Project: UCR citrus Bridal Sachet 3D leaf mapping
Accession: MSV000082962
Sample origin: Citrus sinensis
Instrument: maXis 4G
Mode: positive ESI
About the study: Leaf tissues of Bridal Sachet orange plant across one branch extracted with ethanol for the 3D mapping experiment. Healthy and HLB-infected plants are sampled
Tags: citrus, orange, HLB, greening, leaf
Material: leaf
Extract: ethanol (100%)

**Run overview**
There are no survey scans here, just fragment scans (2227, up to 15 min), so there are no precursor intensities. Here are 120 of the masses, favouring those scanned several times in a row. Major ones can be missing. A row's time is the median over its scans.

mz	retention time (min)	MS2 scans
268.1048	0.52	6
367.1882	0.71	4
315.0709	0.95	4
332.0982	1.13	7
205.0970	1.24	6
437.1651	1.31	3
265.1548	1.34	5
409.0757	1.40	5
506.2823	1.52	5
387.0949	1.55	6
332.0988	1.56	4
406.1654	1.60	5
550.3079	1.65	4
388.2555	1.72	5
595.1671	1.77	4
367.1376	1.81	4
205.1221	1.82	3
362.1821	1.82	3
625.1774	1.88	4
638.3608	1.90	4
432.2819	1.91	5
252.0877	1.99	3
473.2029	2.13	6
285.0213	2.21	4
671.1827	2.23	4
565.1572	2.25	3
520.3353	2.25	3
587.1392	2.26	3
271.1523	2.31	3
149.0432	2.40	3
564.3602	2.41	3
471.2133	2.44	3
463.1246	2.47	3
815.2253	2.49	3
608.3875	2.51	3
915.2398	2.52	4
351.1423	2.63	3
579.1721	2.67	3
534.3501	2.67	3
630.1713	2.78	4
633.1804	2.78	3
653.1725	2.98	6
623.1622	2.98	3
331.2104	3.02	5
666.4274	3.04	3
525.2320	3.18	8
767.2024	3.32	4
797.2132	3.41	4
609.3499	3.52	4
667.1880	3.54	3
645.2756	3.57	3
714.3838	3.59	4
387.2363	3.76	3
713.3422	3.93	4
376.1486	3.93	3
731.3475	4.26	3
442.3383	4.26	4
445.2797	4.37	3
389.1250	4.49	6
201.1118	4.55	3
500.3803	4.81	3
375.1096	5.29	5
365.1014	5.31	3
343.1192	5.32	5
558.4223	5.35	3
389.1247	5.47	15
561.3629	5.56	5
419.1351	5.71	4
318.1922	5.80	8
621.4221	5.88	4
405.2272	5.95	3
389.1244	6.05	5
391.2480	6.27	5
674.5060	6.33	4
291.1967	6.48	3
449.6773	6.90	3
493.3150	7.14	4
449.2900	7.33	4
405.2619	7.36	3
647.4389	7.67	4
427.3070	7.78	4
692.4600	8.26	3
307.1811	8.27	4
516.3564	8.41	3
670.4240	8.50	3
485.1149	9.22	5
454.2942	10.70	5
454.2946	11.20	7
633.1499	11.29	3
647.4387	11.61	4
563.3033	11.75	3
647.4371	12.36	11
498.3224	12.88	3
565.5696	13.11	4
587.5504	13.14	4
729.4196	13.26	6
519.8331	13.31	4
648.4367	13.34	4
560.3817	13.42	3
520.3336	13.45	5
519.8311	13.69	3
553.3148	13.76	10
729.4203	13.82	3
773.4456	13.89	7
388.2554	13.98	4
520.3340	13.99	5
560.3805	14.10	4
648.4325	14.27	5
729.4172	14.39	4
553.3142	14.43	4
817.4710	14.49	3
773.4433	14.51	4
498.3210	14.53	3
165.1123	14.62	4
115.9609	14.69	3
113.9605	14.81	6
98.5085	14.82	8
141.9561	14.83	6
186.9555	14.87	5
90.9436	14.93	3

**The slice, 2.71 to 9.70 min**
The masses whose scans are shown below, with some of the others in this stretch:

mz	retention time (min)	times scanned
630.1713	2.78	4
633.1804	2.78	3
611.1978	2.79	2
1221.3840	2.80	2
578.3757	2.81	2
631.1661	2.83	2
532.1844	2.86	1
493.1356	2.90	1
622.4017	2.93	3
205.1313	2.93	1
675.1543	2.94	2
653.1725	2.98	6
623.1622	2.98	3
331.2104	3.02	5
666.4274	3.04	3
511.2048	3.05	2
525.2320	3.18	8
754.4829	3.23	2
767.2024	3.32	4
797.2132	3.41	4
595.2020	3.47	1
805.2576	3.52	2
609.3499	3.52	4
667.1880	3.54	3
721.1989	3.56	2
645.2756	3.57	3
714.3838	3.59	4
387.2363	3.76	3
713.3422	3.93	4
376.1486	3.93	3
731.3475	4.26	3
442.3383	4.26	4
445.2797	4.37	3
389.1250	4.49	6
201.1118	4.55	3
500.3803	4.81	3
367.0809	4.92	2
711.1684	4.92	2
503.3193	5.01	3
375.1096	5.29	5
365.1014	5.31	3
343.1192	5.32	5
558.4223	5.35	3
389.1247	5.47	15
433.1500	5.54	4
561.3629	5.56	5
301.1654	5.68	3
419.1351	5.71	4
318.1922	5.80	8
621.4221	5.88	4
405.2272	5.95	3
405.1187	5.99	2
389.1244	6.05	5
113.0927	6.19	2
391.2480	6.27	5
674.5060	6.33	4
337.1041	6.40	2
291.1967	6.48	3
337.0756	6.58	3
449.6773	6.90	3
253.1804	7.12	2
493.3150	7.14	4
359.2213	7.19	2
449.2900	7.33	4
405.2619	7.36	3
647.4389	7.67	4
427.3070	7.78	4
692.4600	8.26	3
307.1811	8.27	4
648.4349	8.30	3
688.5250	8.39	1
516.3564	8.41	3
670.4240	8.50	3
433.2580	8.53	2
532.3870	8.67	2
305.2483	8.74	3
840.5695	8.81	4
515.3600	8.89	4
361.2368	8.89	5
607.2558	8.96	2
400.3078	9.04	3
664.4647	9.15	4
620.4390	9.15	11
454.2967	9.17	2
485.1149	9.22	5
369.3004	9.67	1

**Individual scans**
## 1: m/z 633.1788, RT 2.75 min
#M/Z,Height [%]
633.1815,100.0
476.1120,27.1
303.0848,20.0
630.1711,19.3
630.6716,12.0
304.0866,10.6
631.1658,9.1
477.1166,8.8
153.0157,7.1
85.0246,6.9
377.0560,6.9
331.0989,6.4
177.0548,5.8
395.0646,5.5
Likely COc1cc(C2CC(=O)c3c(O)cc(OC4OC(CO)C(O)C(O)C4OC4OC(C)C(O)C(O)C4O)cc3O2)ccc1O or a close isomer (C28H34O15, [M+Na]+). Estimated probability 0.79.
Assigned peaks: m/z 85.0246 C2H6NaO2+; m/z 153.0157 C5H6NaO4+; m/z 177.0548 C10H9O3+; m/z 633.1815 C28H34NaO15+ (precursor)

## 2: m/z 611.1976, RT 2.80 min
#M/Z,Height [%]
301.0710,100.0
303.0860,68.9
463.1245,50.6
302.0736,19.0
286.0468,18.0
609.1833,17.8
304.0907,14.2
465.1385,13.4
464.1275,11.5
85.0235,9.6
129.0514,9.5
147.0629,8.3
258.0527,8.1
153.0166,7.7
Comes out with scan 1, and together they fit one molecule, C28H34O15, as [M+Na]+ there and [M+H]+ here. From this scan alone: Likely Hesperidin, COc1ccc(C2CC(=O)c3c(O)cc(OC4OC(COC5OC(C)C(O)C(O)C5O)C(O)C(O)C4O)cc3O2)cc1O or a close isomer (C28H34O15, [M+H]+). Estimated probability 0.82. Class: Flavonoids.
Assigned peaks: m/z 153.0166 C7H5O4+; m/z 301.0710 C16H13O6+; m/z 303.0860 C16H15O6+; m/z 463.1245 C22H23O11+; m/z 465.1385 C22H25O11+
Candidates for C28H34O15 [M+H]+, with the chance of each: Hesperidin, COc1ccc(C2CC(=O)c3c(O)cc(OC4OC(COC5OC(C)C(O)C(O)C5O)C(O)C(O)C4O)cc3O2)cc1O (35%); Neohesperidin, COc1ccc(C2CC(=O)c3c(O)cc(OC4OC(CO)C(O)C(O)C4OC4OC(C)C(O)C(O)C4O)cc3O2)cc1O (4%); Clematin, COc1cc(C2CC(=O)c3c(O)cc(OC4OC(COC5OC(C)C(O)C(O)C5O)C(O)C(O)C4O)cc3O2)ccc1O (4%); COc1ccc(C=CC(=O)c2c(O)cc(OC3OC(CO)C(O)C(O)C3OC3OC(C)C(O)C(O)C3O)cc2O)cc1O (4%); not listed (53%)

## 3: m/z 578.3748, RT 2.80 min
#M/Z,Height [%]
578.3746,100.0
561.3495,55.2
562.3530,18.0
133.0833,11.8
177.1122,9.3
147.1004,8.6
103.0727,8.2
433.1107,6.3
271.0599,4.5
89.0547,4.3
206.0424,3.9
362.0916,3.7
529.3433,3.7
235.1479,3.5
Ion C25H56NO13+, likely [M+NH4]+ of C25H52O13; structure open. Estimated probability 0.92. Class: Organooxygen compounds.
Assigned peaks: m/z 147.1004 C7H15O3+; m/z 177.1122 C8H17O4+; m/z 206.0424 C10H8NO4+; m/z 235.1479 C18H19+; m/z 561.3495 C25H53O13+; m/z 578.3746 C25H56NO13+ (precursor)
Candidates for C25H52O13 [M+NH4]+, with the chance of each: COCCOCCOCCOCCOCCOCCOCCOCCOCCOCCOCCOCCO (53%); not listed (47%)

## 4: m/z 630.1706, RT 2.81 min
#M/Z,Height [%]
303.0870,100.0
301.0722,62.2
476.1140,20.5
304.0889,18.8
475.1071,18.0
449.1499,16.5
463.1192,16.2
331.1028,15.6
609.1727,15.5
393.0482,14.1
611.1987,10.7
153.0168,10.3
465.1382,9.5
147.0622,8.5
Ranked ion formulas (unconfirmed): C26H32NO17+ 0.10. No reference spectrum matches.

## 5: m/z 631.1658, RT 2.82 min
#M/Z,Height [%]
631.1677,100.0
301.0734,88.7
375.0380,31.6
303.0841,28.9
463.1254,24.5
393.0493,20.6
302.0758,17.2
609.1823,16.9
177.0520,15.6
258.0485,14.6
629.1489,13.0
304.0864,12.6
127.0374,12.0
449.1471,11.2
[M+Na]+ of C28H32O15; a weak lead is Diosmin, COc1ccc(-c2cc(=O)c3c(O)cc(OC4OC(COC5OC(C)C(O)C(O)C5O)C(O)C(O)C4O)cc3o2)cc1O or something close to it. A better scan would help confirm this. Estimated probability 0.51.
Assigned peaks: m/z 177.0520 C8H10NaO3+; m/z 301.0734 C9H17O11+; m/z 463.1254 C22H23O11+; m/z 631.1677 C28H32NaO15+ (precursor)
Candidates for C28H32O15 [M+Na]+, with the chance of each: Diosmin, COc1ccc(-c2cc(=O)c3c(O)cc(OC4OC(COC5OC(C)C(O)C(O)C5O)C(O)C(O)C4O)cc3o2)cc1O (5%); 4',5,7-trihydroxy-3-methoxyflavone-7-O-rutinoside, COc1c(-c2ccc(O)cc2)oc2cc(OC3OC(COC4OC(C)C(O)C(O)C4O)C(O)C(O)C3O)cc(O)c2c1=O (4%); COc1ccc(-c2cc(=O)c3c(O)cc(OC4OC(COC5OC(C)C(O)C(O)C5O)C(O)C(O)C4O)c(O)c3o2)cc1 (3%); COc1ccc(-c2cc(=O)c3c(O)cc(OC4OCC(O)(COC5OC(C)C(O)C(O)C5O)C(O)C4O)cc3o2)cc1O (3%); not listed (85%)

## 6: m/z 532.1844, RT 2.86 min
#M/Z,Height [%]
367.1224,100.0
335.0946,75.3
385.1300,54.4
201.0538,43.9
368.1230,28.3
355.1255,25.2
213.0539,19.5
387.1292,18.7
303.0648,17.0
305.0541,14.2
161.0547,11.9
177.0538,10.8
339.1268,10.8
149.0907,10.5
Tentative composition C26H30NO11+. A better scan would help confirm this. Estimated probability 0.81.
Assigned peaks: m/z 177.0538 C10H9O3+; m/z 201.0538 C12H9O3+; m/z 213.0539 C13H9O3+; m/z 335.0946 C13H19O10+; m/z 339.1268 C13H23O10+; m/z 367.1224 C14H23O11+; m/z 387.1292 C17H23O10+

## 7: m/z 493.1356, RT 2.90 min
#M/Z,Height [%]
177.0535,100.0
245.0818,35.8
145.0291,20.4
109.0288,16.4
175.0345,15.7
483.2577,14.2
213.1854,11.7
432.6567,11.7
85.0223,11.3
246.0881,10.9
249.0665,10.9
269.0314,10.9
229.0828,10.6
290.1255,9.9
Composition C23H25O12+; not identified further. A better scan would help confirm this. Estimated probability 0.90.
Assigned peaks: m/z 109.0288 C6H5O2+; m/z 145.0291 C9H5O2+; m/z 177.0535 C10H9O3+; m/z 229.0828 C14H13O3+; m/z 245.0818 C14H13O4+

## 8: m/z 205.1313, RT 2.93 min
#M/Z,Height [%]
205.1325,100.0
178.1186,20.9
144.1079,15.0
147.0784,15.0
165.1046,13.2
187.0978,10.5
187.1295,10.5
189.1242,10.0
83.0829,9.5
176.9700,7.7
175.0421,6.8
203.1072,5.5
Composition C10H18N2NaO+; not identified further. A better scan would help confirm this.

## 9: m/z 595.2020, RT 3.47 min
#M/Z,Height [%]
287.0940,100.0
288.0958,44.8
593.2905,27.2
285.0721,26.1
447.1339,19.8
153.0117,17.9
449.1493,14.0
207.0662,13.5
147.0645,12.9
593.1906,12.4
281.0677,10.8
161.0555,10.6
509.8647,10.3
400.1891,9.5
Composition C28H35O14+; not identified further. Estimated probability 0.92. Class: Flavonoids.
Assigned peaks: m/z 147.0645 C6H11O4+; m/z 207.0662 C11H11O4+; m/z 285.0721 C16H13O5+; m/z 287.0940 C9H19O10+

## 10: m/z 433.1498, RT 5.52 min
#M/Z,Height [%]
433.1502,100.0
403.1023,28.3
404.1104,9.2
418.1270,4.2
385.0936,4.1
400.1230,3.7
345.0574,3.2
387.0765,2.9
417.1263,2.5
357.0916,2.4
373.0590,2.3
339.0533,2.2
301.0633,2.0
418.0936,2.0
Ion C22H25O9+, likely [M+H]+ of C22H24O9; structure open. Estimated probability 0.90.
Assigned peaks: m/z 345.0574 C17H13O8+; m/z 385.0936 C20H17O8+; m/z 403.1023 C20H19O9+; m/z 433.1502 C22H25O9+ (precursor)
Candidates for C22H24O9 [M+H]+, with the chance of each: COc1c(O)ccc2c(C3OC(CO)C(O)C(O)C3O)c3cc(C)cc(O)c3c(O)c12 (7%); COc1cc(-c2oc3c(OC)c(OC)cc(OC)c3c(=O)c2OC)cc(OC)c1OC (5%); not listed (88%)

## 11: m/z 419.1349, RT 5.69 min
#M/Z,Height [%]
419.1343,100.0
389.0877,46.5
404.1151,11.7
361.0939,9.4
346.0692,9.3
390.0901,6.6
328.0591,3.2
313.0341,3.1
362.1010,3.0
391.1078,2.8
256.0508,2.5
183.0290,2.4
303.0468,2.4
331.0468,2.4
Ion C21H23O9+, likely [M+H]+ of C21H22O9; structure open. Estimated probability 0.96. Class: Flavonoids.
Assigned peaks: m/z 183.0290 C8H7O5+; m/z 303.0468 C15H11O7+; m/z 331.0468 C16H11O8+; m/z 361.0939 C18H17O8+; m/z 389.0877 C19H17O9+; m/z 419.1343 C21H23O9+ (precursor)

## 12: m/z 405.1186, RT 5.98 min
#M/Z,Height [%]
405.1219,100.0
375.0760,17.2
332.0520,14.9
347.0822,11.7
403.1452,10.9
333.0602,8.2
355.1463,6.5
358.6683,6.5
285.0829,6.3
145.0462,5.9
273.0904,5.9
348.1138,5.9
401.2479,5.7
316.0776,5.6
Level 4: C19H13FN8O2 | [M+H]+.
Assigned peaks: m/z 273.0904 C12H10FN6O+; m/z 285.0829 C11H9N8O2+; m/z 375.0760 C17H8FN8O2+; m/z 405.1219 C19H14FN8O2+ (precursor)

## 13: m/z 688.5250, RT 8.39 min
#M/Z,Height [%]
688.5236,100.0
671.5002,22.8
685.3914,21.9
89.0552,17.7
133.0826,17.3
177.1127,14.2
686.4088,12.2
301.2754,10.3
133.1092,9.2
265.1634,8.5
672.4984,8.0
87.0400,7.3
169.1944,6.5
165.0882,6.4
Tentative composition C34H74NO12+. A better scan would help confirm this.

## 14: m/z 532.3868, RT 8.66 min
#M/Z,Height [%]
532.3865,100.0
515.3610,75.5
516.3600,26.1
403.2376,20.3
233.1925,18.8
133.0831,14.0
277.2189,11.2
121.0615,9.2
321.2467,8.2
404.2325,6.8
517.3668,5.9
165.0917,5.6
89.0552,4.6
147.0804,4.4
Composition C28H54NO8+; not identified further.

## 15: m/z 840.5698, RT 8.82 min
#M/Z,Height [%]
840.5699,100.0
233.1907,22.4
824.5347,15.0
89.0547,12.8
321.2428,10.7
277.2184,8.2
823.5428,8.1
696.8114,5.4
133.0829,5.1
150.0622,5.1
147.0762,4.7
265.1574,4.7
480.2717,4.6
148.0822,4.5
Tentative composition C42H82NO15+. This spectrum alone may not be enough to confirm it.

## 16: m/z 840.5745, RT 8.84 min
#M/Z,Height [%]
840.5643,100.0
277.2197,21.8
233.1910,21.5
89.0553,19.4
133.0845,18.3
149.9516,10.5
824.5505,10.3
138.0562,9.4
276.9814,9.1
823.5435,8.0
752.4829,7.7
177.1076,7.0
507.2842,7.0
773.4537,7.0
Tentative composition C42H82NO15+. This spectrum alone may not be enough to confirm it.

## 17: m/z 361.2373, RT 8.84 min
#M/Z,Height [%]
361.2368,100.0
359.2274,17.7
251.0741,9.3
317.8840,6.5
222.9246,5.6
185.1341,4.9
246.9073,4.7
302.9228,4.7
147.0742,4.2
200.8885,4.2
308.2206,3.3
Tentative composition C22H33O4+. A better scan would help confirm this.

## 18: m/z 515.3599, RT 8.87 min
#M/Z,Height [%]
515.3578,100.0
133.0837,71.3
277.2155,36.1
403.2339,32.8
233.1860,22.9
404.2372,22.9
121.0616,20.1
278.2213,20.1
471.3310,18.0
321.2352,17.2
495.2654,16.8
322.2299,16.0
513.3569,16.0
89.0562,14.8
Tentative composition C28H51O8+. A better scan would help confirm this. Much of the strong signal is not assigned to this ion.

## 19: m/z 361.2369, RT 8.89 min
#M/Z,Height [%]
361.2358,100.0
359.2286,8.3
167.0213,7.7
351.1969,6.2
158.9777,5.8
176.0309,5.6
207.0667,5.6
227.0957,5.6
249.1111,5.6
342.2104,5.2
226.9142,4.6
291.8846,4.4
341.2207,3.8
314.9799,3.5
Tentative composition C22H33O4+. A better scan would help confirm this.

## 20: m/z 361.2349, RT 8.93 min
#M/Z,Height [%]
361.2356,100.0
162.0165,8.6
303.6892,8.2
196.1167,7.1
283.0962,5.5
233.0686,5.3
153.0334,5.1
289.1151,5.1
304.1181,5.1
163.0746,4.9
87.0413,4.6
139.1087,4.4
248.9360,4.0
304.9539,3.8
Tentative composition C22H33O4+. A better scan would help confirm this.

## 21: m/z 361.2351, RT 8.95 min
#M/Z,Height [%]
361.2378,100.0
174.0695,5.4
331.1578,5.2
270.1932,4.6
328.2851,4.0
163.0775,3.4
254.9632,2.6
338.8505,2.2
Tentative composition C22H33O4+. A better scan would help confirm this.

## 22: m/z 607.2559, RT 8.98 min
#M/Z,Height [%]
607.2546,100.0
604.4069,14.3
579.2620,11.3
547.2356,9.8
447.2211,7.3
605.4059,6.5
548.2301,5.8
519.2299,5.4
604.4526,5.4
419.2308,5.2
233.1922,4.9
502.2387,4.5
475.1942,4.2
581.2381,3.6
Tentative composition C35H35N4O6+. A better scan would help confirm this. Estimated probability 0.79.
Assigned peaks: m/z 502.2387 C34H32NO3+; m/z 519.2299 C33H31N2O4+; m/z 547.2356 C33H31N4O4+; m/z 579.2620 C34H35N4O5+; m/z 581.2381 C33H33N4O6+; m/z 607.2546 C35H35N4O6+ (precursor)

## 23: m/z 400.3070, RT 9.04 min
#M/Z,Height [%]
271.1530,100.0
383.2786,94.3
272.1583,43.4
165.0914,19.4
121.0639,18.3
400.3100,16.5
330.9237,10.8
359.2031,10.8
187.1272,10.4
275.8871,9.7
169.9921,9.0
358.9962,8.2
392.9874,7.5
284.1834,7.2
[M+NH4]+ of C22H38O5; best candidate, uncertain: Triton X-45(n=4), CC(C)(C)CC(C)(C)c1ccc(OCCOCCOCCOCCO)cc1. Estimated probability 0.57.
Assigned peaks: m/z 121.0639 C8H9O+; m/z 165.0914 C10H13O2+; m/z 271.1530 C14H23O5+; m/z 284.1834 C15H26NO4+; m/z 383.2786 C22H39O5+
Candidates for C22H38O5 [M+NH4]+, with the chance of each: Triton X-45(n=4), CC(C)(C)CC(C)(C)c1ccc(OCCOCCOCCOCCO)cc1 (57%); CCCCCC(C)(C)c1ccc(OCCOCCOCCOCCO)cc1 (3%); not listed (40%)

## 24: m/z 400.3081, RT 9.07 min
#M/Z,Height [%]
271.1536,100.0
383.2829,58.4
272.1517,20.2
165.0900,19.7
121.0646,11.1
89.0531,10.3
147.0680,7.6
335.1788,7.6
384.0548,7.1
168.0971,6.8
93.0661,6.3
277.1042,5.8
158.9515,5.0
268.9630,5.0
Composition C22H42NO5+; not identified further. A better scan would help confirm this. Estimated probability 0.97.
Assigned peaks: m/z 121.0646 C8H9O+; m/z 165.0900 C10H13O2+; m/z 271.1536 C14H23O5+

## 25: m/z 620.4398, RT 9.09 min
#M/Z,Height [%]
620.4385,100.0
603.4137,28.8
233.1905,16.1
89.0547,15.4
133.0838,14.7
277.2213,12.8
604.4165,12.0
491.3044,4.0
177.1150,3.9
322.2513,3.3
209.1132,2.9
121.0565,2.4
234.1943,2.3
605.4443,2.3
Tentative composition C32H62NO10+. Estimated probability 0.58.
Assigned peaks: m/z 233.1905 C16H25O+; m/z 322.2513 C23H32N+; m/z 603.4137 C32H59O10+; m/z 620.4385 C32H62NO10+ (precursor)

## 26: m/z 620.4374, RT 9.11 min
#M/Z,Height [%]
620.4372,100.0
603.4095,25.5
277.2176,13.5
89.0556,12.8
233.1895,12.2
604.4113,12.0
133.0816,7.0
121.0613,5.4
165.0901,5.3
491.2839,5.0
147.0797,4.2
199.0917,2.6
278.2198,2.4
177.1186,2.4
[M+NH4]+ of C32H58O10; best candidate, uncertain: Igepal CA, CC(C)(C)CC(C)(C)c1ccc(OCCOCCOCCOCCOCCOCCOCCOCCOCCO)cc1. Estimated probability 0.56. Class: Benzene and substituted derivatives.
Assigned peaks: m/z 147.0797 C10H11O+; m/z 165.0901 C10H13O2+; m/z 233.1895 C16H25O+; m/z 277.2176 C18H29O2+; m/z 491.2839 C24H43O10+; m/z 603.4095 C32H59O10+; m/z 620.4372 C32H62NO10+ (precursor)
Candidates for C32H58O10 [M+NH4]+, with the chance of each: Igepal CA, CC(C)(C)CC(C)(C)c1ccc(OCCOCCOCCOCCOCCOCCOCCOCCOCCO)cc1 (56%); CCCCCCCCc1ccc(OCCOCCOCCOCCOCCOCCOCCOCCOCCO)cc1 (13%); not listed (31%)

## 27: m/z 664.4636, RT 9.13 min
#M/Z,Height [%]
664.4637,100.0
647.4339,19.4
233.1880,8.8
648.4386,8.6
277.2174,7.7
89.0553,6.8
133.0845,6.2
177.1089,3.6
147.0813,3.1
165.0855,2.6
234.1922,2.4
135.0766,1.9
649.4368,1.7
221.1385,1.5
[M+NH4]+ of C34H62O11; best candidate, uncertain: Oxtoxynol-10, CC(C)(C)CC(C)(C)c1ccc(OCCOCCOCCOCCOCCOCCOCCOCCOCCOCCO)cc1. Estimated probability 0.57. Class: Benzene and substituted derivatives.
Assigned peaks: m/z 133.0845 C6H13O3+; m/z 147.0813 C10H11O+; m/z 221.1385 C10H21O5+; m/z 233.1880 C16H25O+; m/z 277.2174 C18H29O2+; m/z 647.4339 C34H63O11+; m/z 664.4637 C34H66NO11+ (precursor)
Candidates for C34H62O11 [M+NH4]+, with the chance of each: Oxtoxynol-10, CC(C)(C)CC(C)(C)c1ccc(OCCOCCOCCOCCOCCOCCOCCOCCOCCOCCO)cc1 (57%); CCCCCCCCc1ccc(OCCOCCOCCOCCOCCOCCOCCOCCOCCOCCO)cc1 (10%); CCCCCC(C)(C)c1ccc(OCCOCCOCCOCCOCCOCCOCCOCCOCCOCCO)cc1 (4%); not listed (29%)

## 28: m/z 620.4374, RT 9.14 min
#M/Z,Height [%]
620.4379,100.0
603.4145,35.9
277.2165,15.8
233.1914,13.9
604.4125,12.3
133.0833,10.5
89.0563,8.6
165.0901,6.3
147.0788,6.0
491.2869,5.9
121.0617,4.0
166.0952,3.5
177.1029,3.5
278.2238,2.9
Composition C32H62NO10+; not identified further. Estimated probability 0.99.
Assigned peaks: m/z 147.0788 C10H11O+; m/z 165.0901 C10H13O2+; m/z 233.1914 C16H25O+; m/z 277.2165 C18H29O2+; m/z 491.2869 C24H43O10+; m/z 620.4379 C32H62NO10+ (precursor)

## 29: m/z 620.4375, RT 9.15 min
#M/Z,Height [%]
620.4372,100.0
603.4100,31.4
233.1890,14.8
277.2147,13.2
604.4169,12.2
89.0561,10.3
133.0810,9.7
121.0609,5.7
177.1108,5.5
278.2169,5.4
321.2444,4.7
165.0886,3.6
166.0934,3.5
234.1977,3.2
[M+NH4]+ of C32H58O10; best candidate, uncertain: Igepal CA, CC(C)(C)CC(C)(C)c1ccc(OCCOCCOCCOCCOCCOCCOCCOCCOCCO)cc1. Estimated probability 0.56. Class: Benzene and substituted derivatives.
Assigned peaks: m/z 177.1108 C8H17O4+; m/z 233.1890 C16H25O+; m/z 277.2147 C18H29O2+; m/z 603.4100 C32H59O10+; m/z 620.4372 C32H62NO10+ (precursor)
Candidates for C32H58O10 [M+NH4]+, with the chance of each: Igepal CA, CC(C)(C)CC(C)(C)c1ccc(OCCOCCOCCOCCOCCOCCOCCOCCOCCO)cc1 (56%); CCCCCCCCc1ccc(OCCOCCOCCOCCOCCOCCOCCOCCOCCO)cc1 (13%); not listed (31%)

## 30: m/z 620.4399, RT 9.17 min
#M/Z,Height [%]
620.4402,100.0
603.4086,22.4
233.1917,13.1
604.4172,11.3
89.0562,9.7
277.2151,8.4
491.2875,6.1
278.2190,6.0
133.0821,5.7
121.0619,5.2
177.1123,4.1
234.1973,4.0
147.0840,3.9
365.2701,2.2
[M+NH4]+ of C32H58O10; best candidate, uncertain: Igepal CA, CC(C)(C)CC(C)(C)c1ccc(OCCOCCOCCOCCOCCOCCOCCOCCOCCO)cc1. Estimated probability 0.56. Class: Benzene and substituted derivatives.
Assigned peaks: m/z 177.1123 C8H17O4+; m/z 277.2151 C18H29O2+; m/z 491.2875 C24H43O10+; m/z 603.4086 C32H59O10+; m/z 620.4402 C32H62NO10+ (precursor)
Candidates for C32H58O10 [M+NH4]+, with the chance of each: Igepal CA, CC(C)(C)CC(C)(C)c1ccc(OCCOCCOCCOCCOCCOCCOCCOCCOCCO)cc1 (56%); CCCCCCCCc1ccc(OCCOCCOCCOCCOCCOCCOCCOCCOCCO)cc1 (13%); not listed (31%)

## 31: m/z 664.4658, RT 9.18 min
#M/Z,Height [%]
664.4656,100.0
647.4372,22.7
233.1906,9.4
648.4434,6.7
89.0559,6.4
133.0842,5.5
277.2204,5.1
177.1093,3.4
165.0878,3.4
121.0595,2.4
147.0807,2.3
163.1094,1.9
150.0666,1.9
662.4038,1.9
Ion C34H66NO11+, likely [M+NH4]+ of C34H62O11; structure open. A better scan would help confirm this. Estimated probability 0.76.
Assigned peaks: m/z 133.0842 C6H13O3+; m/z 147.0807 C10H11O+; m/z 233.1906 C16H25O+; m/z 647.4372 C34H63O11+; m/z 664.4656 C34H66NO11+ (precursor)
Candidates for C34H62O11 [M+NH4]+, with the chance of each: CCCCCCCCc1ccc(OCCOCCOCCOCCOCCOCCOCCOCCOCCOCCO)cc1 (31%); CC(C)(C)c1ccc(OCCOCCOCCOCCOCCOCCOCCOCCOCCOCCO)c(C(C)(C)C)c1 (8%); CC(C)CCCCCc1ccc(OCCOCCOCCOCCOCCOCCOCCOCCOCCOCCO)cc1 (8%); not listed (53%)

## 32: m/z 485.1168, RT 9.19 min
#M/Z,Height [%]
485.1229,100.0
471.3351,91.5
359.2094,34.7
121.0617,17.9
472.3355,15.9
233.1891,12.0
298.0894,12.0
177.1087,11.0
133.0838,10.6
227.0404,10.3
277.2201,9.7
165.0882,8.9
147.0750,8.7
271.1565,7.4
Fragments with one fitting formula: 147.0750 C5H11N2O3+. No formula scored well. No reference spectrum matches.

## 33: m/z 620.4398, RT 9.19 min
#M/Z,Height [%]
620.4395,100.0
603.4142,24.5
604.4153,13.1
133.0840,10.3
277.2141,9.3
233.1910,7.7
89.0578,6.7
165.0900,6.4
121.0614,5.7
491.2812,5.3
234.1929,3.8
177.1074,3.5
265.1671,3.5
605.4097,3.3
Composition C32H62NO10+; not identified further. Estimated probability 0.99. Class: Benzene and substituted derivatives.
Assigned peaks: m/z 89.0578 C4H9O2+; m/z 133.0840 C6H13O3+; m/z 165.0900 C10H13O2+; m/z 233.1910 C16H25O+; m/z 277.2141 C18H29O2+; m/z 491.2812 C24H43O10+; m/z 620.4395 C32H62NO10+ (precursor)

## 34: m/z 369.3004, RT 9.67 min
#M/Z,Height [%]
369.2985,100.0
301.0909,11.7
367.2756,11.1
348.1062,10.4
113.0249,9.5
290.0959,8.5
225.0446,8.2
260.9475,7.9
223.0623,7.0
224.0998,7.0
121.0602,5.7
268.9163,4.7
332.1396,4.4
Composition C20H42NaO4+; not identified further. This ion alone may not settle the call.

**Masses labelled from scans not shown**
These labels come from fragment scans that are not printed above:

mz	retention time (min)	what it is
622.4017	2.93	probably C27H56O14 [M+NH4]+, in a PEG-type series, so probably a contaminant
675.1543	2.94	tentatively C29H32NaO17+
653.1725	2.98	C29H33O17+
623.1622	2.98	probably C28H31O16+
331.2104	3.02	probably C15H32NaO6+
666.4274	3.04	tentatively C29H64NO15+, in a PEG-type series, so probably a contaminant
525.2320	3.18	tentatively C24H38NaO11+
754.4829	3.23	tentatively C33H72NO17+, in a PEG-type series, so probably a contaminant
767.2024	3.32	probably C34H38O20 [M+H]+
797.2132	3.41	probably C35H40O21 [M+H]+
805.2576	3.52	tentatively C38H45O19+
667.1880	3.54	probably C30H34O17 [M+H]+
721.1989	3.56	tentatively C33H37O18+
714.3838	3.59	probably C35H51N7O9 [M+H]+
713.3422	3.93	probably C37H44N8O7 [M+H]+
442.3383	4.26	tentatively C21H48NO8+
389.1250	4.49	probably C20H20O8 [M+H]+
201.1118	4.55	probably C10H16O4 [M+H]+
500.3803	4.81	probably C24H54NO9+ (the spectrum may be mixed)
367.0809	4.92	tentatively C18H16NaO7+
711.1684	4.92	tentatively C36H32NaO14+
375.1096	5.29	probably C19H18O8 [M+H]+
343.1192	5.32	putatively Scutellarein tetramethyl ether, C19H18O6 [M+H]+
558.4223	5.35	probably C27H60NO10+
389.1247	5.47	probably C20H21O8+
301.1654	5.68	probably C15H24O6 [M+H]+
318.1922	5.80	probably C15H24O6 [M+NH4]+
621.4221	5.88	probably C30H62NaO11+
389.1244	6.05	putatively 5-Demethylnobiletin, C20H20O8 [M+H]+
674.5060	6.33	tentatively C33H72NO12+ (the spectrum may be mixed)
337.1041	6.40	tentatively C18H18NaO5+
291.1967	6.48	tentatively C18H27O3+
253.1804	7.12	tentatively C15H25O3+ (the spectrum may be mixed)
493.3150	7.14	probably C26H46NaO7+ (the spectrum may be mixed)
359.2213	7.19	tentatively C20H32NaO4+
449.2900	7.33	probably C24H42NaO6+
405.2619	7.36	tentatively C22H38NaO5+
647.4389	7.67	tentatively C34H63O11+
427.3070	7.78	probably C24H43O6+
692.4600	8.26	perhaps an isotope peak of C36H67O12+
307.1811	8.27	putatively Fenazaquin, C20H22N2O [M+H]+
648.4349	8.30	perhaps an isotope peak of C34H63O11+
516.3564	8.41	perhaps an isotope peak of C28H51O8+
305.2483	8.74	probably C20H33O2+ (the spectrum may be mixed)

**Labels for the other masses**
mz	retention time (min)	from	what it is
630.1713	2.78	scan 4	unknown
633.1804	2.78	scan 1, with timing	likely COc1cc(C2CC(=O)c3c(O)cc(OC4OC(CO)C(O)C(O)C4OC4OC(C)C(O)C(O)C4O)cc3O2)ccc1O or an isomer, C28H34O15 [M+Na]+, though it may just be [M+Na]+ of the molecule that gives 611.1978 (likely Hesperidin or an isomer)
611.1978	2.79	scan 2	likely Hesperidin or an isomer, C28H34O15 [M+H]+
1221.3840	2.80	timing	probably [2M+H]+ of the molecule that gives 611.1978 (likely Hesperidin or an isomer)
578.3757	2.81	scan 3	probably C25H52O13 [M+NH4]+, in a PEG-type series, so probably a contaminant
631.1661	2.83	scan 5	tentatively Diosmin or an isomer, C28H32O15 [M+Na]+
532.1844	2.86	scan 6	tentatively C26H30NO11+
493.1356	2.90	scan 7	probably C23H25O12+
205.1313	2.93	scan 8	probably C10H18N2NaO+
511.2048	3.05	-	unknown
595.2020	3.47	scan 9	C28H35O14+
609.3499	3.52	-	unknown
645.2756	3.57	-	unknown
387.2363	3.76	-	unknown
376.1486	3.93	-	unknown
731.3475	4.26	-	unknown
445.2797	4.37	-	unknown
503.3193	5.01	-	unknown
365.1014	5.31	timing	probably [M+Na]+ of the molecule that gives 343.1192 (putatively Scutellarein tetramethyl ether)
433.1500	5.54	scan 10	probably C22H24O9 [M+H]+
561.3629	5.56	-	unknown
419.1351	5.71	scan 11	probably C21H22O9 [M+H]+
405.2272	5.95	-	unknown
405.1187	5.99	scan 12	probably C19H13FN8O2 [M+H]+
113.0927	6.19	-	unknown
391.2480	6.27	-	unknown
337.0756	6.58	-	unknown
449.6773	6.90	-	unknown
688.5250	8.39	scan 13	tentatively C34H74NO12+, in a PEG-type series, so probably a contaminant
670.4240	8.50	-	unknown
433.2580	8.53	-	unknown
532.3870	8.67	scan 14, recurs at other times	probably C28H54NO8+ (perhaps background, or a peak's tail)
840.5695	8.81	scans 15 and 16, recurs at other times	tentatively C42H82NO15+ (perhaps background, or a peak's tail)
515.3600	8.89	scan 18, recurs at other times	tentatively C28H51O8+ (the spectrum may be mixed) (perhaps background, or a peak's tail)
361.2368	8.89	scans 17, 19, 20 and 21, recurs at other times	tentatively C22H33O4+ (perhaps background, or a peak's tail)
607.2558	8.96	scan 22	tentatively C35H35N4O6+
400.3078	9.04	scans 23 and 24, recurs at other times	tentatively Triton X-45(n=4), C22H38O5 [M+NH4]+, usually a lab contaminant (perhaps background, or a peak's tail)
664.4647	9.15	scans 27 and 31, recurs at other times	tentatively Oxtoxynol-10, C34H62O11 [M+NH4]+, usually a lab contaminant (perhaps background, or a peak's tail)
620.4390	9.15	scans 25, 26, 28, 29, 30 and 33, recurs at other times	tentatively Igepal CA, C32H58O10 [M+NH4]+, usually a lab contaminant (perhaps background, or a peak's tail)
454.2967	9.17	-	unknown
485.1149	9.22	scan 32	unknown
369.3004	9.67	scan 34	probably C20H42NaO4+

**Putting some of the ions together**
- At 2.79 min, 2 masses probably come from one molecule, likely Hesperidin or an isomer (C28H34O15): 611.1978 [M+H]+ and 1221.3840 [2M+H]+.
- At 5.32 min, 2 masses probably come from one molecule, putatively Scutellarein tetramethyl ether (C19H18O6): 343.1192 [M+H]+ and 365.1014 [M+Na]+.